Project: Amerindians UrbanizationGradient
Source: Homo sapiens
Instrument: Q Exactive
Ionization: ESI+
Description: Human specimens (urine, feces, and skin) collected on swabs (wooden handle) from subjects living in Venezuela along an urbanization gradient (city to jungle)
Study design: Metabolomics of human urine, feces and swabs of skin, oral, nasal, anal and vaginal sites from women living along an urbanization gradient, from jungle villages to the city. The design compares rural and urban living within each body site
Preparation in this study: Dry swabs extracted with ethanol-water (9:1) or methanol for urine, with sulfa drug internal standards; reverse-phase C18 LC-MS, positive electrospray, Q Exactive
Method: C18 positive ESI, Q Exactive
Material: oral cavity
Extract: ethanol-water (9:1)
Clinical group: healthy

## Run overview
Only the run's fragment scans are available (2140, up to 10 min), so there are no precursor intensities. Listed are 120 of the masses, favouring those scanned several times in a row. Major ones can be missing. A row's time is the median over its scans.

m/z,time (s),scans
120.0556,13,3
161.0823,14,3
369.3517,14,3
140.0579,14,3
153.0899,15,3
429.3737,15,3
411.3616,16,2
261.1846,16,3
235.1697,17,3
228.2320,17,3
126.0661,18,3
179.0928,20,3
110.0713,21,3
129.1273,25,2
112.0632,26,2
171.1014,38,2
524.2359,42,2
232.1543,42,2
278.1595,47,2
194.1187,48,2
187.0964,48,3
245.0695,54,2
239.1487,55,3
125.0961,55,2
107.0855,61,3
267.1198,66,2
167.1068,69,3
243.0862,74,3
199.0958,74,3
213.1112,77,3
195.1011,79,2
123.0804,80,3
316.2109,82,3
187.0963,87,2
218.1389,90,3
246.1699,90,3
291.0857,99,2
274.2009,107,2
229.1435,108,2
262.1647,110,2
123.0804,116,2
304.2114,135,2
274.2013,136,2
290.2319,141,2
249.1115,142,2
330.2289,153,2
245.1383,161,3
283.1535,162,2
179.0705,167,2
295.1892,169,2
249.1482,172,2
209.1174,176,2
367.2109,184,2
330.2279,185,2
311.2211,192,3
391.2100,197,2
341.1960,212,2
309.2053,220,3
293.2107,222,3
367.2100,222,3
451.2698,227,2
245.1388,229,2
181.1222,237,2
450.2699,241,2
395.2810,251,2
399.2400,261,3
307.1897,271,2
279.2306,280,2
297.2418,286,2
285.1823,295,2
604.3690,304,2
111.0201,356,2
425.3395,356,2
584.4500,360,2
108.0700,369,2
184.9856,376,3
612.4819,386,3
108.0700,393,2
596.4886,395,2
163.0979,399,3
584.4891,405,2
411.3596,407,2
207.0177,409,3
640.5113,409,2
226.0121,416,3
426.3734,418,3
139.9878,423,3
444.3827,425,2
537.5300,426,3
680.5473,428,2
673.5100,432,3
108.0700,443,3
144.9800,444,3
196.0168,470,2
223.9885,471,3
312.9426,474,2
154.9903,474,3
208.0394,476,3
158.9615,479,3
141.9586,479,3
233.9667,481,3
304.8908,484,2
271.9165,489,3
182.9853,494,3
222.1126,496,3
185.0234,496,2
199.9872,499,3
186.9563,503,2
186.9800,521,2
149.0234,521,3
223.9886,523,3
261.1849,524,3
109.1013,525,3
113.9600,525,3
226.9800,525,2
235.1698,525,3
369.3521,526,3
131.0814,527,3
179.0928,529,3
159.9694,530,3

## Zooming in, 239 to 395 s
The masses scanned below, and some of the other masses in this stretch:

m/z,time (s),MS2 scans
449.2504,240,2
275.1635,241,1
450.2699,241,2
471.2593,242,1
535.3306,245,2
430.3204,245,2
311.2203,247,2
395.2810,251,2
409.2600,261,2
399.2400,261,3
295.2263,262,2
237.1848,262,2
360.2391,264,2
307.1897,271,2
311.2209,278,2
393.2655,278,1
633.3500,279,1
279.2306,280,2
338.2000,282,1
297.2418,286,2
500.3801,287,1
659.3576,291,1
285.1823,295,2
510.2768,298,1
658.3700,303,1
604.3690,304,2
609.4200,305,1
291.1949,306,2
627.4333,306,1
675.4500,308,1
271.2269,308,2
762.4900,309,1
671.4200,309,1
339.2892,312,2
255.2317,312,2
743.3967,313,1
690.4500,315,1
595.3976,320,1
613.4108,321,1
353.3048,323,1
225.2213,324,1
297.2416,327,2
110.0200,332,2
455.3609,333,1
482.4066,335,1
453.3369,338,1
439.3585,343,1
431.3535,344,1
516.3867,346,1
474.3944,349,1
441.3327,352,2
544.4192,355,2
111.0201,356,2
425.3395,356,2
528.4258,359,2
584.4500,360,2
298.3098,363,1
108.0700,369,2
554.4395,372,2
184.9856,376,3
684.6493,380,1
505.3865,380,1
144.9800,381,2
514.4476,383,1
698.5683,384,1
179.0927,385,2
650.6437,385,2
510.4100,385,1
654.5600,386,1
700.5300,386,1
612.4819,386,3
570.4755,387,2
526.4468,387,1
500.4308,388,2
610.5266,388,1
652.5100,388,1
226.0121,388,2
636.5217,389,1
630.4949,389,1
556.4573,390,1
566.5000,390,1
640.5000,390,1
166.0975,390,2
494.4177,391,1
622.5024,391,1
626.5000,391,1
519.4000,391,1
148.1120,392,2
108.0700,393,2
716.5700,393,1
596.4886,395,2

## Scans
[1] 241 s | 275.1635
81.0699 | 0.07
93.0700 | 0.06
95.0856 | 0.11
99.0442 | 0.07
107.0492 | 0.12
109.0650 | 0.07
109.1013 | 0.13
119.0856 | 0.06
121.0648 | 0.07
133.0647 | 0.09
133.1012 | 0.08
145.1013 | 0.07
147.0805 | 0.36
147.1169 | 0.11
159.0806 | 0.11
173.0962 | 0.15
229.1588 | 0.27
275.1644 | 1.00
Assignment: Tentatively Podocarpic acid, CC1(C(=O)O)CCCC2(C)c3cc(O)ccc3CCC12 (C17H22O3, [M+H]+). Confidence 0.53.
Peak formulas, by exact mass: 81.0699 = C6H9+ | 93.0700 = C7H9+ | 95.0856 = C7H11+ | 99.0442 = C5H7O2+ | 107.0492 = C7H7O+ | 109.0650 = C7H9O+ | 109.1013 = C8H13+ | 119.0856 = C9H11+ | 121.0648 = C8H9O+ | 133.0647 = C9H9O+ | 145.1013 = C11H13+ | 147.0805 = C10H11O+ | 147.1169 = C11H15+ | 159.0806 = C11H11O+ | 173.0962 = C12H13O+ | 229.1588 = C16H21O+ (CH2O2 lost) | 275.1644 = precursor
Possible structures for C17H22O3 [M+H]+ (probability): Podocarpic acid, CC1(C(=O)O)CCCC2(C)c3cc(O)ccc3CCC12, p=0.53 | 13-Hydroxy-8,11,13-podocarpatrien-18-oic acid, CC1(C(=O)O)CCCC2(C)c3ccc(O)cc3CCC12, p=0.16 | none of these, p=0.31

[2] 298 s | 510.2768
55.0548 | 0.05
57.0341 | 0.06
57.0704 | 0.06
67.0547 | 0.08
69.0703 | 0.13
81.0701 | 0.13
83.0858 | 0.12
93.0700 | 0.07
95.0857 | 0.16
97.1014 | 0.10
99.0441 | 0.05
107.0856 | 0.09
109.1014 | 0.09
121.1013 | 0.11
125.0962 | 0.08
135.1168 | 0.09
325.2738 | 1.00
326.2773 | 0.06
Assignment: Low-mass fragments fit 135.1168 C10H15+, 109.1014 C8H13+, 107.0856 C8H11+, 97.1014 C7H13+, 95.0857 C7H11+, 93.0700 C7H9+, 83.0858 C6H11+, 81.0701 C6H9+, 69.0703 C5H9+, 67.0547 C5H7+, 57.0704 C4H9+, 57.0341 C3H5O+, 55.0548 C4H7+. Ranked ion formulas (unconfirmed): C30H41NO4P+ 0.13.

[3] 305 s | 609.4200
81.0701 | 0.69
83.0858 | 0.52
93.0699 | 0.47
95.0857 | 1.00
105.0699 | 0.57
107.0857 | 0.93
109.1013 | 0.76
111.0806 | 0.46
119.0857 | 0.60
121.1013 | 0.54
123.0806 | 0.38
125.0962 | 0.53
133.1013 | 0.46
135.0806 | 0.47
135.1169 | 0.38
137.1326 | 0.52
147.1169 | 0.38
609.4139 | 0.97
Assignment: Tentative composition C38H57O6+. Confidence 0.64.
Peak formulas, by exact mass: 81.0701 = C6H9+ | 83.0858 = C6H11+ | 93.0699 = C7H9+ | 95.0857 = C7H11+ | 105.0699 = C8H9+ | 107.0857 = C8H11+ | 109.1013 = C8H13+ | 111.0806 = C7H11O+ | 119.0857 = C9H11+ | 135.1169 = C10H15+ | 137.1326 = C10H17+ | 147.1169 = C11H15+ | 609.4139 = precursor

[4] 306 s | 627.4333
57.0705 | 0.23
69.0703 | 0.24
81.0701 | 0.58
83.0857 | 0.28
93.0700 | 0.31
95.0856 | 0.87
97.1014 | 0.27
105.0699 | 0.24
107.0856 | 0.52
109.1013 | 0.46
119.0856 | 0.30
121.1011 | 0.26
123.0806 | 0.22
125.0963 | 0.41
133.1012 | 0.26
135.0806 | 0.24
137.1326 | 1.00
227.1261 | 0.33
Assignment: Ranked ion formulas (unconfirmed): C31H63O12+ 0.67; C32H59N4O8+ 0.27. The first would be C31H62O12 as [M+H]+. Under C31H63O12+: peaks explained: 137.1326 C10H17+, 119.0856 C9H11+, 109.1013 C8H13+, 107.0856 C8H11+, 105.0699 C8H9+, 97.1014 C7H13+, 95.0856 C7H11+, 93.0700 C7H9+, 83.0857 C6H11+, 81.0701 C6H9+, 69.0703 C5H9+, 57.0705 C4H9+.

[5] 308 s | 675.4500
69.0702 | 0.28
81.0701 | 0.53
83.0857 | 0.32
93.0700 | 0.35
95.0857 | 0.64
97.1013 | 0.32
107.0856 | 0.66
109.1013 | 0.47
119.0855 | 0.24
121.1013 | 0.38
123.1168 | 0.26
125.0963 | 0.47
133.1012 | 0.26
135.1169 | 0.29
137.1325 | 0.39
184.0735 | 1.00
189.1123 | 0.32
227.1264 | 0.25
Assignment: Low-mass fragments fit 137.1325 C10H17+, 135.1169 C10H15+, 123.1168 C9H15+, 119.0855 C9H11+, 109.1013 C8H13+, 107.0856 C8H11+, 97.1013 C7H13+, 95.0857 C7H11+, 93.0700 C7H9+, 83.0857 C6H11+, 81.0701 C6H9+, 69.0702 C5H9+. Ranked ion formulas (unconfirmed): C39H63O9+ 0.08. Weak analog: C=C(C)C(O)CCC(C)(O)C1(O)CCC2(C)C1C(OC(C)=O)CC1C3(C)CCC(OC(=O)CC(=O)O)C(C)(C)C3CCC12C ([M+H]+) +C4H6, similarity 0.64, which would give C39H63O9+.

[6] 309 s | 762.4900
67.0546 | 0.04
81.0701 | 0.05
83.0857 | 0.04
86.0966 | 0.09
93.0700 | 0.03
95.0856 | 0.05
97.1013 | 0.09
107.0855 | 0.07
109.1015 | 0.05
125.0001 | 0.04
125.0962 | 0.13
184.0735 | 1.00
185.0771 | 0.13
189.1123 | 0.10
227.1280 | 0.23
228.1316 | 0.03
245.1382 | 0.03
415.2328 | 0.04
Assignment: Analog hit: PC 28:3;O3 | [M+H]+ | delta +42.0470 | +C3H6. (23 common, 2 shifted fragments) Likely C39H72NO11P, observed as [M+H]+. Likely change: C3H6 more (longer chain). Treat the relationship as a lead only.
Peak formulas, by exact mass: 81.0701 = C6H9+ | 83.0857 = C6H11+ | 86.0966 = C5H12N+ | 93.0700 = C7H9+ | 95.0856 = C7H11+ | 97.1013 = C7H13+ | 107.0855 = C8H11+ | 109.1015 = C8H13+ | 125.0001 = C2H6O4P+ | 184.0735 = C5H15NO4P+ | 189.1123 = C9H17O4+ | 227.1280 = C12H19O4+

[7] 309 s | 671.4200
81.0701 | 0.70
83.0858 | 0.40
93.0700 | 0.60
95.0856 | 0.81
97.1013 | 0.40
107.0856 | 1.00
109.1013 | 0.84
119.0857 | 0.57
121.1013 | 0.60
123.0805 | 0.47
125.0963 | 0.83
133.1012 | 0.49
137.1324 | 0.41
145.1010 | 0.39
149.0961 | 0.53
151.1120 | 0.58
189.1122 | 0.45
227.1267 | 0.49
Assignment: Ranked ion formulas (unconfirmed): C32H63O14+ 0.57. The first would be C32H62O14 as [M+H]+. Under C32H63O14+: peaks explained: 227.1267 C12H19O4+, 189.1122 C9H17O4+, 151.1120 C10H15O+, 149.0961 C10H13O+, 145.1010 C11H13+, 137.1324 C10H17+, 119.0857 C9H11+, 109.1013 C8H13+, 107.0856 C8H11+, 97.1013 C7H13+, 95.0856 C7H11+, 93.0700 C7H9+, 83.0858 C6H11+, 81.0701 C6H9+.

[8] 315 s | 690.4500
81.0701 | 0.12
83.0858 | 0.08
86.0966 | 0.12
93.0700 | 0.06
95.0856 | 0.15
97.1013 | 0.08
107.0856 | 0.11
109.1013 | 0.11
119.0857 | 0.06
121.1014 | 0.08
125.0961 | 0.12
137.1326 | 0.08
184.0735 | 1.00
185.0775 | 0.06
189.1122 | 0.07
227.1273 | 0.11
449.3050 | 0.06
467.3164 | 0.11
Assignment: Precursor ion composition C39H65NO7P+; no structure assigned.
Peak formulas, by exact mass: 81.0701 = C6H9+ | 83.0858 = C6H11+ | 86.0966 = C5H12N+ | 93.0700 = C7H9+ | 95.0856 = C7H11+ | 97.1013 = C7H13+ | 107.0856 = C8H11+ | 109.1013 = C8H13+ | 119.0857 = C9H11+ | 137.1326 = C10H17+ | 184.0735 = C5H15NO4P+ | 189.1122 = C9H17O4+ | 227.1273 = C12H19O4+

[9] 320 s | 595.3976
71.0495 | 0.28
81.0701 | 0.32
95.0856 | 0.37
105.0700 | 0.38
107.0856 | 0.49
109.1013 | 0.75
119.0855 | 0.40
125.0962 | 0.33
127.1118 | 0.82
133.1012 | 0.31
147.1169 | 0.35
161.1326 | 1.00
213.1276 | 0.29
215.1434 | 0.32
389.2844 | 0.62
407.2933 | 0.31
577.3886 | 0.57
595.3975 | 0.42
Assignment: Tentative composition C37H55O6+. This scan alone may not settle the call. Confidence 0.75.
Peak formulas, by exact mass: 71.0495 = C4H7O+ | 81.0701 = C6H9+ | 95.0856 = C7H11+ | 105.0700 = C8H9+ | 107.0856 = C8H11+ | 109.1013 = C8H13+ | 119.0855 = C9H11+ | 127.1118 = C8H15O+ | 147.1169 = C11H15+ | 161.1326 = C12H17+ | 213.1276 = C15H17O+ | 215.1434 = C15H19O+ | 389.2844 = C28H37O+ | 407.2933 = C28H39O2+ | 577.3886 = C37H53O5+ (H2O lost) | 595.3975 = precursor

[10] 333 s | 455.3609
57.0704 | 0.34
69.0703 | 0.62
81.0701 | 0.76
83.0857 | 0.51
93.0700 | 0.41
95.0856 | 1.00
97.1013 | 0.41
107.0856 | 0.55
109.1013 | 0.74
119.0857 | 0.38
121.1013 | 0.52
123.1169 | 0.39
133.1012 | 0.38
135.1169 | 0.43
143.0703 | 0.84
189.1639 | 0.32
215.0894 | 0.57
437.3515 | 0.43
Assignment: Losses from the precursor: H2O to 437.3515. Low-mass fragments fit 135.1169 C10H15+, 123.1169 C9H15+, 119.0857 C9H11+, 109.1013 C8H13+, 107.0856 C8H11+, 97.1013 C7H13+, 95.0856 C7H11+, 93.0700 C7H9+, 83.0857 C6H11+, 81.0701 C6H9+, 69.0703 C5H9+, 57.0704 C4H9+. Ranked ion formulas (unconfirmed): C24H47N4O4+ 0.13.

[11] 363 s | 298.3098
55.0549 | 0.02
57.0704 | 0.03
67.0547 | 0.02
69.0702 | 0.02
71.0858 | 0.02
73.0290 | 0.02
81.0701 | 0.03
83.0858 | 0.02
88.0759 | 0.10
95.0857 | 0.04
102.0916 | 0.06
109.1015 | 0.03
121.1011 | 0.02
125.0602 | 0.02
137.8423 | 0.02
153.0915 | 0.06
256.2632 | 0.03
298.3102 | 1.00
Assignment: Tentatively nonadecanamide, CCCCCCCCCCCCCCCCCCC(N)=O or a related isomer (C19H39NO, [M+H]+). Confidence 0.50. Class: Fatty Acyls.
Peak formulas, by exact mass: 55.0549 = C4H7+ | 57.0704 = C4H9+ | 67.0547 = C5H7+ | 69.0702 = C5H9+ | 71.0858 = C5H11+ | 81.0701 = C6H9+ | 83.0858 = C6H11+ | 88.0759 = C4H10NO+ | 95.0857 = C7H11+ | 102.0916 = C5H12NO+ | 109.1015 = C8H13+ | 256.2632 = C16H34NO+ (C3H6 lost) | 298.3102 = precursor

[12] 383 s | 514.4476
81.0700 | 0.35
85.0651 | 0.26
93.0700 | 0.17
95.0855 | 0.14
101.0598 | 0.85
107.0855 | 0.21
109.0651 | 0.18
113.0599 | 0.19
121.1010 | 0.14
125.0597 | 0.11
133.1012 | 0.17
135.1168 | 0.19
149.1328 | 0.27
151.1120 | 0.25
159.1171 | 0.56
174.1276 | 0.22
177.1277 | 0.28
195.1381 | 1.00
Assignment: Ranked ion formulas (unconfirmed): C30H60NO5+ 0.88. Under C30H60NO5+: fragments: 195.1381 C12H19O2+, 177.1277 C12H17O+, 174.1276 C12H16N+, 159.1171 C12H15+, 151.1120 C10H15O+, 149.1328 C11H17+, 135.1168 C10H15+, 125.0597 C7H9O2+, 113.0599 C6H9O2+, 109.0651 C7H9O+, 107.0855 C8H11+, 101.0598 C5H9O2+, 95.0855 C7H11+, 93.0700 C7H9+, 85.0651 C5H9O+, 81.0700 C6H9+.

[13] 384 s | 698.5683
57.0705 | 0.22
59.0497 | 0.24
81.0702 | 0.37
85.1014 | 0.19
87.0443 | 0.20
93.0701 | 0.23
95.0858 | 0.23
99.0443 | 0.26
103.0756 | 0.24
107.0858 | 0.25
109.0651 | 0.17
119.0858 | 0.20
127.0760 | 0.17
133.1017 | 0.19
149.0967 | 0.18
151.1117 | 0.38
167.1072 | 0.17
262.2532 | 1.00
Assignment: Low-mass fragments fit 149.0967 C10H13O+, 127.0760 C7H11O2+, 119.0858 C9H11+, 109.0651 C7H9O+, 107.0858 C8H11+, 103.0756 C5H11O2+, 99.0443 C5H7O2+, 95.0858 C7H11+, 93.0701 C7H9+, 87.0443 C4H7O2+, 85.1014 C6H13+, 81.0702 C6H9+, 59.0497 C3H7O+, 57.0705 C4H9+. Ranked ion formulas (unconfirmed): C44H76NO5+ 0.24.

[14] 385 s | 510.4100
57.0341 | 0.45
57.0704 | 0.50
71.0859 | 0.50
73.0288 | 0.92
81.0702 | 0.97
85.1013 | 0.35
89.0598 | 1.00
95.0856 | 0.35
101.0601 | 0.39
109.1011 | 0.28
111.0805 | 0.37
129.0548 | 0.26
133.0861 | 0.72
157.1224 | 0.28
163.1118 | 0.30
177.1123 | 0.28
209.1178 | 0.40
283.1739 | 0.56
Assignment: Low-mass fragments fit 109.1011 C8H13+, 101.0601 C5H9O2+, 95.0856 C7H11+, 89.0598 C4H9O2+, 85.1013 C6H13+, 81.0702 C6H9+, 73.0288 C3H5O2+, 71.0859 C5H11+, 57.0704 C4H9+, 57.0341 C3H5O+.

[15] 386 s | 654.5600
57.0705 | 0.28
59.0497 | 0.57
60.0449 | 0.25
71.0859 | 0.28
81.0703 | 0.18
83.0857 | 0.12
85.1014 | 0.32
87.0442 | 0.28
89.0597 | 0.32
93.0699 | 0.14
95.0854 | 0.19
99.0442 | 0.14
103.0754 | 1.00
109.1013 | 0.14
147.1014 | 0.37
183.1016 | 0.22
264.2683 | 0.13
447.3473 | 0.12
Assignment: Low-mass fragments fit 109.1013 C8H13+, 95.0854 C7H11+, 93.0699 C7H9+, 89.0597 C4H9O2+, 87.0442 C4H7O2+, 85.1014 C6H13+, 83.0857 C6H11+, 81.0703 C6H9+, 71.0859 C5H11+, 60.0449 C2H6NO+, 59.0497 C3H7O+, 57.0705 C4H9+.

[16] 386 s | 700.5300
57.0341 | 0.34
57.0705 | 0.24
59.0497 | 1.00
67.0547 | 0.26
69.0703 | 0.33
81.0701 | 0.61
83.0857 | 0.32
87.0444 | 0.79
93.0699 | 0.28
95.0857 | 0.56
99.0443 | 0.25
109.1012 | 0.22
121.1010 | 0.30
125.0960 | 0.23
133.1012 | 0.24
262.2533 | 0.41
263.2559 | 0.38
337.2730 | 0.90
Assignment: Tentative composition C39H75NO7P+. This scan alone may not settle the call. Confidence 0.66.
Peak formulas, by exact mass: 57.0341 = C3H5O+ | 57.0705 = C4H9+ | 59.0497 = C3H7O+ | 67.0547 = C5H7+ | 69.0703 = C5H9+ | 81.0701 = C6H9+ | 83.0857 = C6H11+ | 87.0444 = C4H7O2+ | 93.0699 = C7H9+ | 95.0857 = C7H11+ | 99.0443 = C5H7O2+ | 109.1012 = C8H13+ | 262.2533 = C18H32N+ | 337.2730 = C21H37O3+

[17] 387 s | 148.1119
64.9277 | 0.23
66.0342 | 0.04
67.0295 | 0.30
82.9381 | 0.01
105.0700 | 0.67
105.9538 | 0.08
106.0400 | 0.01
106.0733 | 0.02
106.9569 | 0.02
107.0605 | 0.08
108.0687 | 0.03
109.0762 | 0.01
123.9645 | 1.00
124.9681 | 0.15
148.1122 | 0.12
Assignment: The ion is C10H14N+. This scan alone may not settle the call. Some main peaks are unassigned, so the spectrum may be mixed.

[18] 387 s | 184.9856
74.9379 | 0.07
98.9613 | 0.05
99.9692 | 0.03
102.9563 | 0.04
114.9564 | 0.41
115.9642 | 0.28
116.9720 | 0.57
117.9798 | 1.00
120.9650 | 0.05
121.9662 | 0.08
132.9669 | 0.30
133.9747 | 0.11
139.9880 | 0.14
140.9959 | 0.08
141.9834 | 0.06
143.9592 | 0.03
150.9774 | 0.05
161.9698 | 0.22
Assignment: Likely inorganic or metal-containing ion. Confidence 0.80.

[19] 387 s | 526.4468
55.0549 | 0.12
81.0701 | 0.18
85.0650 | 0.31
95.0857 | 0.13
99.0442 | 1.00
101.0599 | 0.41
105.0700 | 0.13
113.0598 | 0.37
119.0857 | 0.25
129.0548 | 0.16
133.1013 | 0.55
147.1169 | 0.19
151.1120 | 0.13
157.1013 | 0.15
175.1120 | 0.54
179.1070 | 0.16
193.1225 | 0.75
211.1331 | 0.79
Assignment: Ranked ion formulas (unconfirmed): C31H60NO5+ 0.87. Under C31H60NO5+: assigned product ions: 211.1331 C12H19O3+, 193.1225 C12H17O2+, 179.1070 C11H15O2+, 175.1120 C12H15O+, 157.1013 C12H13+, 151.1120 C10H15O+, 147.1169 C11H15+, 129.0548 C6H9O3+, 119.0857 C9H11+, 113.0598 C6H9O2+, 105.0700 C8H9+, 101.0599 C5H9O2+, 99.0442 C5H7O2+, 95.0857 C7H11+, 85.0650 C5H9O+, 81.0701 C6H9+, 55.0549 C4H7+.

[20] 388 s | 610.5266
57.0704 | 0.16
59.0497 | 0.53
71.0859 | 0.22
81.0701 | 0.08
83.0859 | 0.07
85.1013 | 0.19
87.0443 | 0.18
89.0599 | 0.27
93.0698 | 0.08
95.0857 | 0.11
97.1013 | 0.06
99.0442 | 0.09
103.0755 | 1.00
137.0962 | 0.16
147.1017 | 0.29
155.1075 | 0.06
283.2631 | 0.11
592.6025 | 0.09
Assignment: Ion C33H72NO8+, likely [M+NH4]+ of C33H68O8; structure open. This scan alone may not settle the call. Confidence 0.72.
Peak formulas, by exact mass: 57.0704 = C4H9+ | 59.0497 = C3H7O+ | 71.0859 = C5H11+ | 81.0701 = C6H9+ | 83.0859 = C6H11+ | 85.1013 = C6H13+ | 87.0443 = C4H7O2+ | 93.0698 = C7H9+ | 95.0857 = C7H11+ | 97.1013 = C7H13+ | 99.0442 = C5H7O2+ | 103.0755 = C5H11O2+ | 137.0962 = C9H13O+ | 147.1017 = C7H15O3+ | 155.1075 = C9H15O2+ | 283.2631 = C18H35O2+
Possible structures for C33H68O8 [M+NH4]+ (probability): CCCCCCCCCCCCCCCOCC(C)OCC(C)OCC(C)OCC(C)OCCOCCOCCO, p=0.14 | CCCCCCCCCCCCCCOCC(C)OCC(C)OCC(C)OCC(C)OCC(C)OCCOCCO, p=0.08 | none of these, p=0.78

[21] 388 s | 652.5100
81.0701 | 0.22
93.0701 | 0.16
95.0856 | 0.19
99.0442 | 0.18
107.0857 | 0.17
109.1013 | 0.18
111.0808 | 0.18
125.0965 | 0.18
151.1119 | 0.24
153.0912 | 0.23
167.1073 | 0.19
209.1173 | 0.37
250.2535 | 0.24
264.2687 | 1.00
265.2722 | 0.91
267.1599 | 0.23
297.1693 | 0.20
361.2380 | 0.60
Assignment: Low-mass fragments fit 111.0808 C7H11O+, 109.1013 C8H13+, 107.0857 C8H11+, 95.0856 C7H11+, 93.0701 C7H9+, 81.0701 C6H9+.

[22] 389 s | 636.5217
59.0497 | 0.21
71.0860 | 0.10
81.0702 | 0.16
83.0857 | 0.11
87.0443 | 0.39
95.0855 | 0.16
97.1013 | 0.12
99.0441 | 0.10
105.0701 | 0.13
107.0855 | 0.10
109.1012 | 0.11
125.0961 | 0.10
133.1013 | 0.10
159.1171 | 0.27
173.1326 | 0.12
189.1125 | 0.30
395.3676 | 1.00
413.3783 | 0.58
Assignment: Tentative composition C38H70NO6+. Confidence 0.81.
Peak formulas, by exact mass: 59.0497 = C3H7O+ | 71.0860 = C5H11+ | 81.0702 = C6H9+ | 83.0857 = C6H11+ | 87.0443 = C4H7O2+ | 95.0855 = C7H11+ | 97.1013 = C7H13+ | 99.0441 = C5H7O2+ | 105.0701 = C8H9+ | 107.0855 = C8H11+ | 109.1012 = C8H13+ | 159.1171 = C12H15+ | 173.1326 = C13H17+ | 189.1125 = C9H17O4+ | 413.3783 = C29H49O+

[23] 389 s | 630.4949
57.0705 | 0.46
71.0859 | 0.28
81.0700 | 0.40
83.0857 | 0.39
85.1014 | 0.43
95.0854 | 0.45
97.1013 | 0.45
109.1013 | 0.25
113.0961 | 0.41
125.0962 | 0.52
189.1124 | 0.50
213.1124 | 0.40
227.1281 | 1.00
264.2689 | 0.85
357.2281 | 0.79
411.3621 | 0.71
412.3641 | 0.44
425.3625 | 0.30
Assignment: Ranked ion formulas (unconfirmed): C35H68NO8+ 0.62. Under C35H68NO8+: peaks explained: 425.3625 C26H49O4+, 357.2281 C19H33O6+, 264.2689 C18H34N+, 227.1281 C12H19O4+, 213.1124 C11H17O4+, 189.1124 C9H17O4+, 113.0961 C7H13O+, 109.1013 C8H13+, 97.1013 C7H13+, 95.0854 C7H11+, 85.1014 C6H13+, 83.0857 C6H11+, 81.0700 C6H9+, 71.0859 C5H11+, 57.0705 C4H9+.

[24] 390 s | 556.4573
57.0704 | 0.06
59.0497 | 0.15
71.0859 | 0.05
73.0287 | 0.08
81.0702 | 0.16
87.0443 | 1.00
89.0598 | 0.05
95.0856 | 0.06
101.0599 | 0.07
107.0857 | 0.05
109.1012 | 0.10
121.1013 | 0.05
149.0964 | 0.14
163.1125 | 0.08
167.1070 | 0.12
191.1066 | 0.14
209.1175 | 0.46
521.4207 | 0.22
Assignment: Ion C32H62NO6+, likely [M+NH4]+ of C32H58O6; structure open. Confidence 0.84.
Peak formulas, by exact mass: 57.0704 = C4H9+ | 59.0497 = C3H7O+ | 71.0859 = C5H11+ | 73.0287 = C3H5O2+ | 81.0702 = C6H9+ | 87.0443 = C4H7O2+ | 95.0856 = C7H11+ | 101.0599 = C5H9O2+ | 107.0857 = C8H11+ | 109.1012 = C8H13+ | 149.0964 = C10H13O+ | 163.1125 = C11H15O+ | 167.1070 = C10H15O2+ | 191.1066 = C12H15O2+ | 209.1175 = C12H17O3+ | 521.4207 = C32H57O5+ (H2O + NH3 lost)

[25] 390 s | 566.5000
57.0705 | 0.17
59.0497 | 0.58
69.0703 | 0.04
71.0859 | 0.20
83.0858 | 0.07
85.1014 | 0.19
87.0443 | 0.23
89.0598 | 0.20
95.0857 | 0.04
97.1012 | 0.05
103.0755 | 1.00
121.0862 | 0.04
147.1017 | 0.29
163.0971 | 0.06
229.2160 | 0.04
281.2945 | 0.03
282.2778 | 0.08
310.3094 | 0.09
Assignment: Tentative composition C31H68NO7+. Confidence 0.57.
Peak formulas, by exact mass: 57.0705 = C4H9+ | 59.0497 = C3H7O+ | 71.0859 = C5H11+ | 83.0858 = C6H11+ | 85.1014 = C6H13+ | 87.0443 = C4H7O2+ | 97.1012 = C7H13+ | 103.0755 = C5H11O2+ | 147.1017 = C7H15O3+ | 163.0971 = C7H15O4+ | 229.2160 = C14H29O2+ | 310.3094 = C20H40NO+
Possible structures for C31H64O7 [M+NH4]+ (probability): CCCCCCCCCCCCCCCCCCOCCOCCOCCOCCOCCOCCOC, p=0.28 | none of these, p=0.72

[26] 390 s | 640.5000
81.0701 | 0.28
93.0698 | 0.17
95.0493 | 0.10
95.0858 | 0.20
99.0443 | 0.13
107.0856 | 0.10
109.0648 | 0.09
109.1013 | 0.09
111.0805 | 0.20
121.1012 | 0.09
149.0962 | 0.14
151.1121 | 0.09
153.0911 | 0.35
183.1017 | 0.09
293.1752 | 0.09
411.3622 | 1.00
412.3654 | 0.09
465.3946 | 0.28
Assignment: Low-mass fragments fit 151.1121 C10H15O+, 109.1013 C8H13+, 107.0856 C8H11+, 99.0443 C5H7O2+, 95.0858 C7H11+, 93.0698 C7H9+, 81.0701 C6H9+.

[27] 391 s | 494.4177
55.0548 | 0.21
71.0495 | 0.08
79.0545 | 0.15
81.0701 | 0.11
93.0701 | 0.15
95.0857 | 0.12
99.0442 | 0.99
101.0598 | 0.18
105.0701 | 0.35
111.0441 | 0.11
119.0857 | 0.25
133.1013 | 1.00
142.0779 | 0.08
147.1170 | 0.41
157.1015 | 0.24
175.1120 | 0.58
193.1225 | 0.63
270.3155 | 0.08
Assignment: Ion C30H56NO4+, likely [M+NH4]+ of C30H52O4; structure open. Confidence 0.81.
Peak formulas, by exact mass: 55.0548 = C4H7+ | 71.0495 = C4H7O+ | 79.0545 = C6H7+ | 81.0701 = C6H9+ | 93.0701 = C7H9+ | 95.0857 = C7H11+ | 99.0442 = C5H7O2+ | 101.0598 = C5H9O2+ | 105.0701 = C8H9+ | 111.0441 = C6H7O2+ | 119.0857 = C9H11+ | 147.1170 = C11H15+ | 157.1015 = C12H13+ | 175.1120 = C12H15O+ | 193.1225 = C12H17O2+ | 270.3155 = C18H40N+

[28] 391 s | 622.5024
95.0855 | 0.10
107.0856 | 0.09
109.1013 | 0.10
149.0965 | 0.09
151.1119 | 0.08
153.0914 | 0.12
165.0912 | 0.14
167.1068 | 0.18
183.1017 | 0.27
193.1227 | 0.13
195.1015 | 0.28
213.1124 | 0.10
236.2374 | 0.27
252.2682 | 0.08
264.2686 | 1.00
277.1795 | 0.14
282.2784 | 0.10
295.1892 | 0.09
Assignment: Ranked ion formulas (unconfirmed): C37H68NO6+ 0.52. The first would be C37H64O6 as [M+NH4]+. Under C37H68NO6+: assigned product ions: 295.1892 C17H27O4+, 282.2784 C18H36NO+, 277.1795 C17H25O3+, 264.2686 C18H34N+, 252.2682 C17H34N+, 236.2374 C16H30N+, 213.1124 C11H17O4+, 195.1015 C11H15O3+, 193.1227 C12H17O2+, 183.1017 C10H15O3+, 167.1068 C10H15O2+, 165.0912 C10H13O2+, 153.0914 C9H13O2+, 151.1119 C10H15O+, 149.0965 C10H13O+, 109.1013 C8H13+, 107.0856 C8H11+, 95.0855 C7H11+.

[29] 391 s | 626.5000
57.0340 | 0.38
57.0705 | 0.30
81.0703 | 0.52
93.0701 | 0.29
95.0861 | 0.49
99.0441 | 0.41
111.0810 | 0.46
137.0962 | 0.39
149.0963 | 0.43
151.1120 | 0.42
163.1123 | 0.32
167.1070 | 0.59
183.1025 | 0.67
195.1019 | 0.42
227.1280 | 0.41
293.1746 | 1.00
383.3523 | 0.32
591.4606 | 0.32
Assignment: Tentative composition C36H68NO7+. Confidence 0.67.
Peak formulas, by exact mass: 57.0340 = C3H5O+ | 57.0705 = C4H9+ | 81.0703 = C6H9+ | 93.0701 = C7H9+ | 95.0861 = C7H11+ | 99.0441 = C5H7O2+ | 111.0810 = C7H11O+ | 137.0962 = C9H13O+ | 149.0963 = C10H13O+ | 151.1120 = C10H15O+ | 163.1123 = C11H15O+ | 167.1070 = C10H15O2+ | 183.1025 = C10H15O3+ | 195.1019 = C11H15O3+ | 227.1280 = C12H19O4+ | 293.1746 = C17H25O4+ | 383.3523 = C24H47O3+ | 591.4606 = C36H63O6+ (H2O + NH3 lost)

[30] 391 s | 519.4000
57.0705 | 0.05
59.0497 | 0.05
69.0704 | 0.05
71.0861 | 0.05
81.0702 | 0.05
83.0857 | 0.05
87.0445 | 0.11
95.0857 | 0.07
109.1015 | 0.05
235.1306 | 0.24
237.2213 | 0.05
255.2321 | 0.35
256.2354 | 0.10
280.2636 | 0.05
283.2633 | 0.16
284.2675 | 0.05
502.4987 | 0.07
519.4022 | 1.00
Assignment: Low-mass fragments fit 109.1015 C8H13+, 95.0857 C7H11+, 87.0445 C4H7O2+, 83.0857 C6H11+, 81.0702 C6H9+, 71.0861 C5H11+, 69.0704 C5H9+, 59.0497 C3H7O+, 57.0705 C4H9+.

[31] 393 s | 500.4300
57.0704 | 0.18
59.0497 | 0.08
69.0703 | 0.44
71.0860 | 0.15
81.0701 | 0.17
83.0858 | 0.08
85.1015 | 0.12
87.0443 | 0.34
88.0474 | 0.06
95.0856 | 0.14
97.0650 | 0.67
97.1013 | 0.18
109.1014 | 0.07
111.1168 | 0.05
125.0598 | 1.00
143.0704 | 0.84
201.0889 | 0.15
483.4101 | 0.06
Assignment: Ranked ion formulas (unconfirmed): C29H58NO5+ 0.84. Under C29H58NO5+: assigned product ions: 143.0704 C7H11O3+, 125.0598 C7H9O2+, 111.1168 C8H15+, 109.1014 C8H13+, 97.1013 C7H13+, 97.0650 C6H9O+, 95.0856 C7H11+, 87.0443 C4H7O2+, 85.1015 C6H13+, 83.0858 C6H11+, 81.0701 C6H9+, 71.0860 C5H11+, 69.0703 C5H9+, 59.0497 C3H7O+, 57.0704 C4H9+.

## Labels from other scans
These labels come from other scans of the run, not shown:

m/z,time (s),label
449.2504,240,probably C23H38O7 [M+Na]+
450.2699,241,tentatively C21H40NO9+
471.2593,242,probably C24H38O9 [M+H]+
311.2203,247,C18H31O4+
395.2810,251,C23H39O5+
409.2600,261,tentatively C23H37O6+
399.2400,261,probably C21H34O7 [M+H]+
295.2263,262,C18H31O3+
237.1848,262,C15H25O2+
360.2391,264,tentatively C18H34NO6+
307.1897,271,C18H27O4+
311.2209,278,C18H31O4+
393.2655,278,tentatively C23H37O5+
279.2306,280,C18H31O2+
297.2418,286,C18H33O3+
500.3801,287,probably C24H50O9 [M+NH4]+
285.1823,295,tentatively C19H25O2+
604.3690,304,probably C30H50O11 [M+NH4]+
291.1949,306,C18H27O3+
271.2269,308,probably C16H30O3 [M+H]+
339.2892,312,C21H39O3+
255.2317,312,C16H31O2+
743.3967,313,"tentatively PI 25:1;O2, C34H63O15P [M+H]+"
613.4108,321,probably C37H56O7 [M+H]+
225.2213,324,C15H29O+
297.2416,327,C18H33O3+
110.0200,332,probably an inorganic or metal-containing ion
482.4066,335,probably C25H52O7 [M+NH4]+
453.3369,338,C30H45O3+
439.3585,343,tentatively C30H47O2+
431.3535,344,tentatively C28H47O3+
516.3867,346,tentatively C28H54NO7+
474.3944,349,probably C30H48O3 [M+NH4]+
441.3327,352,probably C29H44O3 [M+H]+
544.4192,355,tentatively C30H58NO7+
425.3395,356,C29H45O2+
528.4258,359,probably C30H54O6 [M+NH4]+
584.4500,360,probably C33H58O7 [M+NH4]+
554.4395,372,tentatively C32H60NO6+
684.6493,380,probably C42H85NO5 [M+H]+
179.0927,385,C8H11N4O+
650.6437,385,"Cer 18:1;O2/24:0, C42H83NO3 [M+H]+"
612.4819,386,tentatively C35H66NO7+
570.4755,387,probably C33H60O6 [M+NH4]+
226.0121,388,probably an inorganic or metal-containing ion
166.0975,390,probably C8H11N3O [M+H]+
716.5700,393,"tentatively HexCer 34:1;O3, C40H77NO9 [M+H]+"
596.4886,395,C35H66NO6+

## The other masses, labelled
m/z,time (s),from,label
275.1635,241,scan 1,"tentatively Podocarpic acid, C17H22O3 [M+H]+"
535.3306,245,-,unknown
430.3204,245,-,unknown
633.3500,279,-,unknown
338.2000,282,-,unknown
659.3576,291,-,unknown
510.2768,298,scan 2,unknown
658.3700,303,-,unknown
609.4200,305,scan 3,tentatively C38H57O6+
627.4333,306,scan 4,unknown
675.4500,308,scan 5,unknown
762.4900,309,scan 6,probably C39H72NO11P [M+H]+
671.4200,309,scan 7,unknown
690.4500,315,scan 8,C39H65NO7P+
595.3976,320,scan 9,tentatively C37H55O6+
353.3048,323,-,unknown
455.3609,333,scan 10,unknown
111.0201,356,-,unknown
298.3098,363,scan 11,"tentatively nonadecanamide or an isomer, C19H39NO [M+H]+"
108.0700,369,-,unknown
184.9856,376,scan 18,probably an inorganic or metal-containing ion
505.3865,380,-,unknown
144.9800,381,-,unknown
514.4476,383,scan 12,unknown
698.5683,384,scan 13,unknown
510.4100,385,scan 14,unknown
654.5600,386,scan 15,unknown
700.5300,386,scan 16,tentatively C39H75NO7P+
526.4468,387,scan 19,unknown
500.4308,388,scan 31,unknown
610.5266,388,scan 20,probably C33H68O8 [M+NH4]+
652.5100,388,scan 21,unknown
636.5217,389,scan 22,tentatively C38H70NO6+
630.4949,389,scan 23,unknown
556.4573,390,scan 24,probably C32H58O6 [M+NH4]+
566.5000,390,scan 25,tentatively C31H68NO7+
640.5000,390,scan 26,unknown
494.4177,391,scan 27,probably C30H52O4 [M+NH4]+
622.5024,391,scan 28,unknown
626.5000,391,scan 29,tentatively C36H68NO7+
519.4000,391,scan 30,unknown
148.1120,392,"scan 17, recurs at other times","probably C10H14N+ (the spectrum may be mixed) (perhaps background, or a peak's tail)"
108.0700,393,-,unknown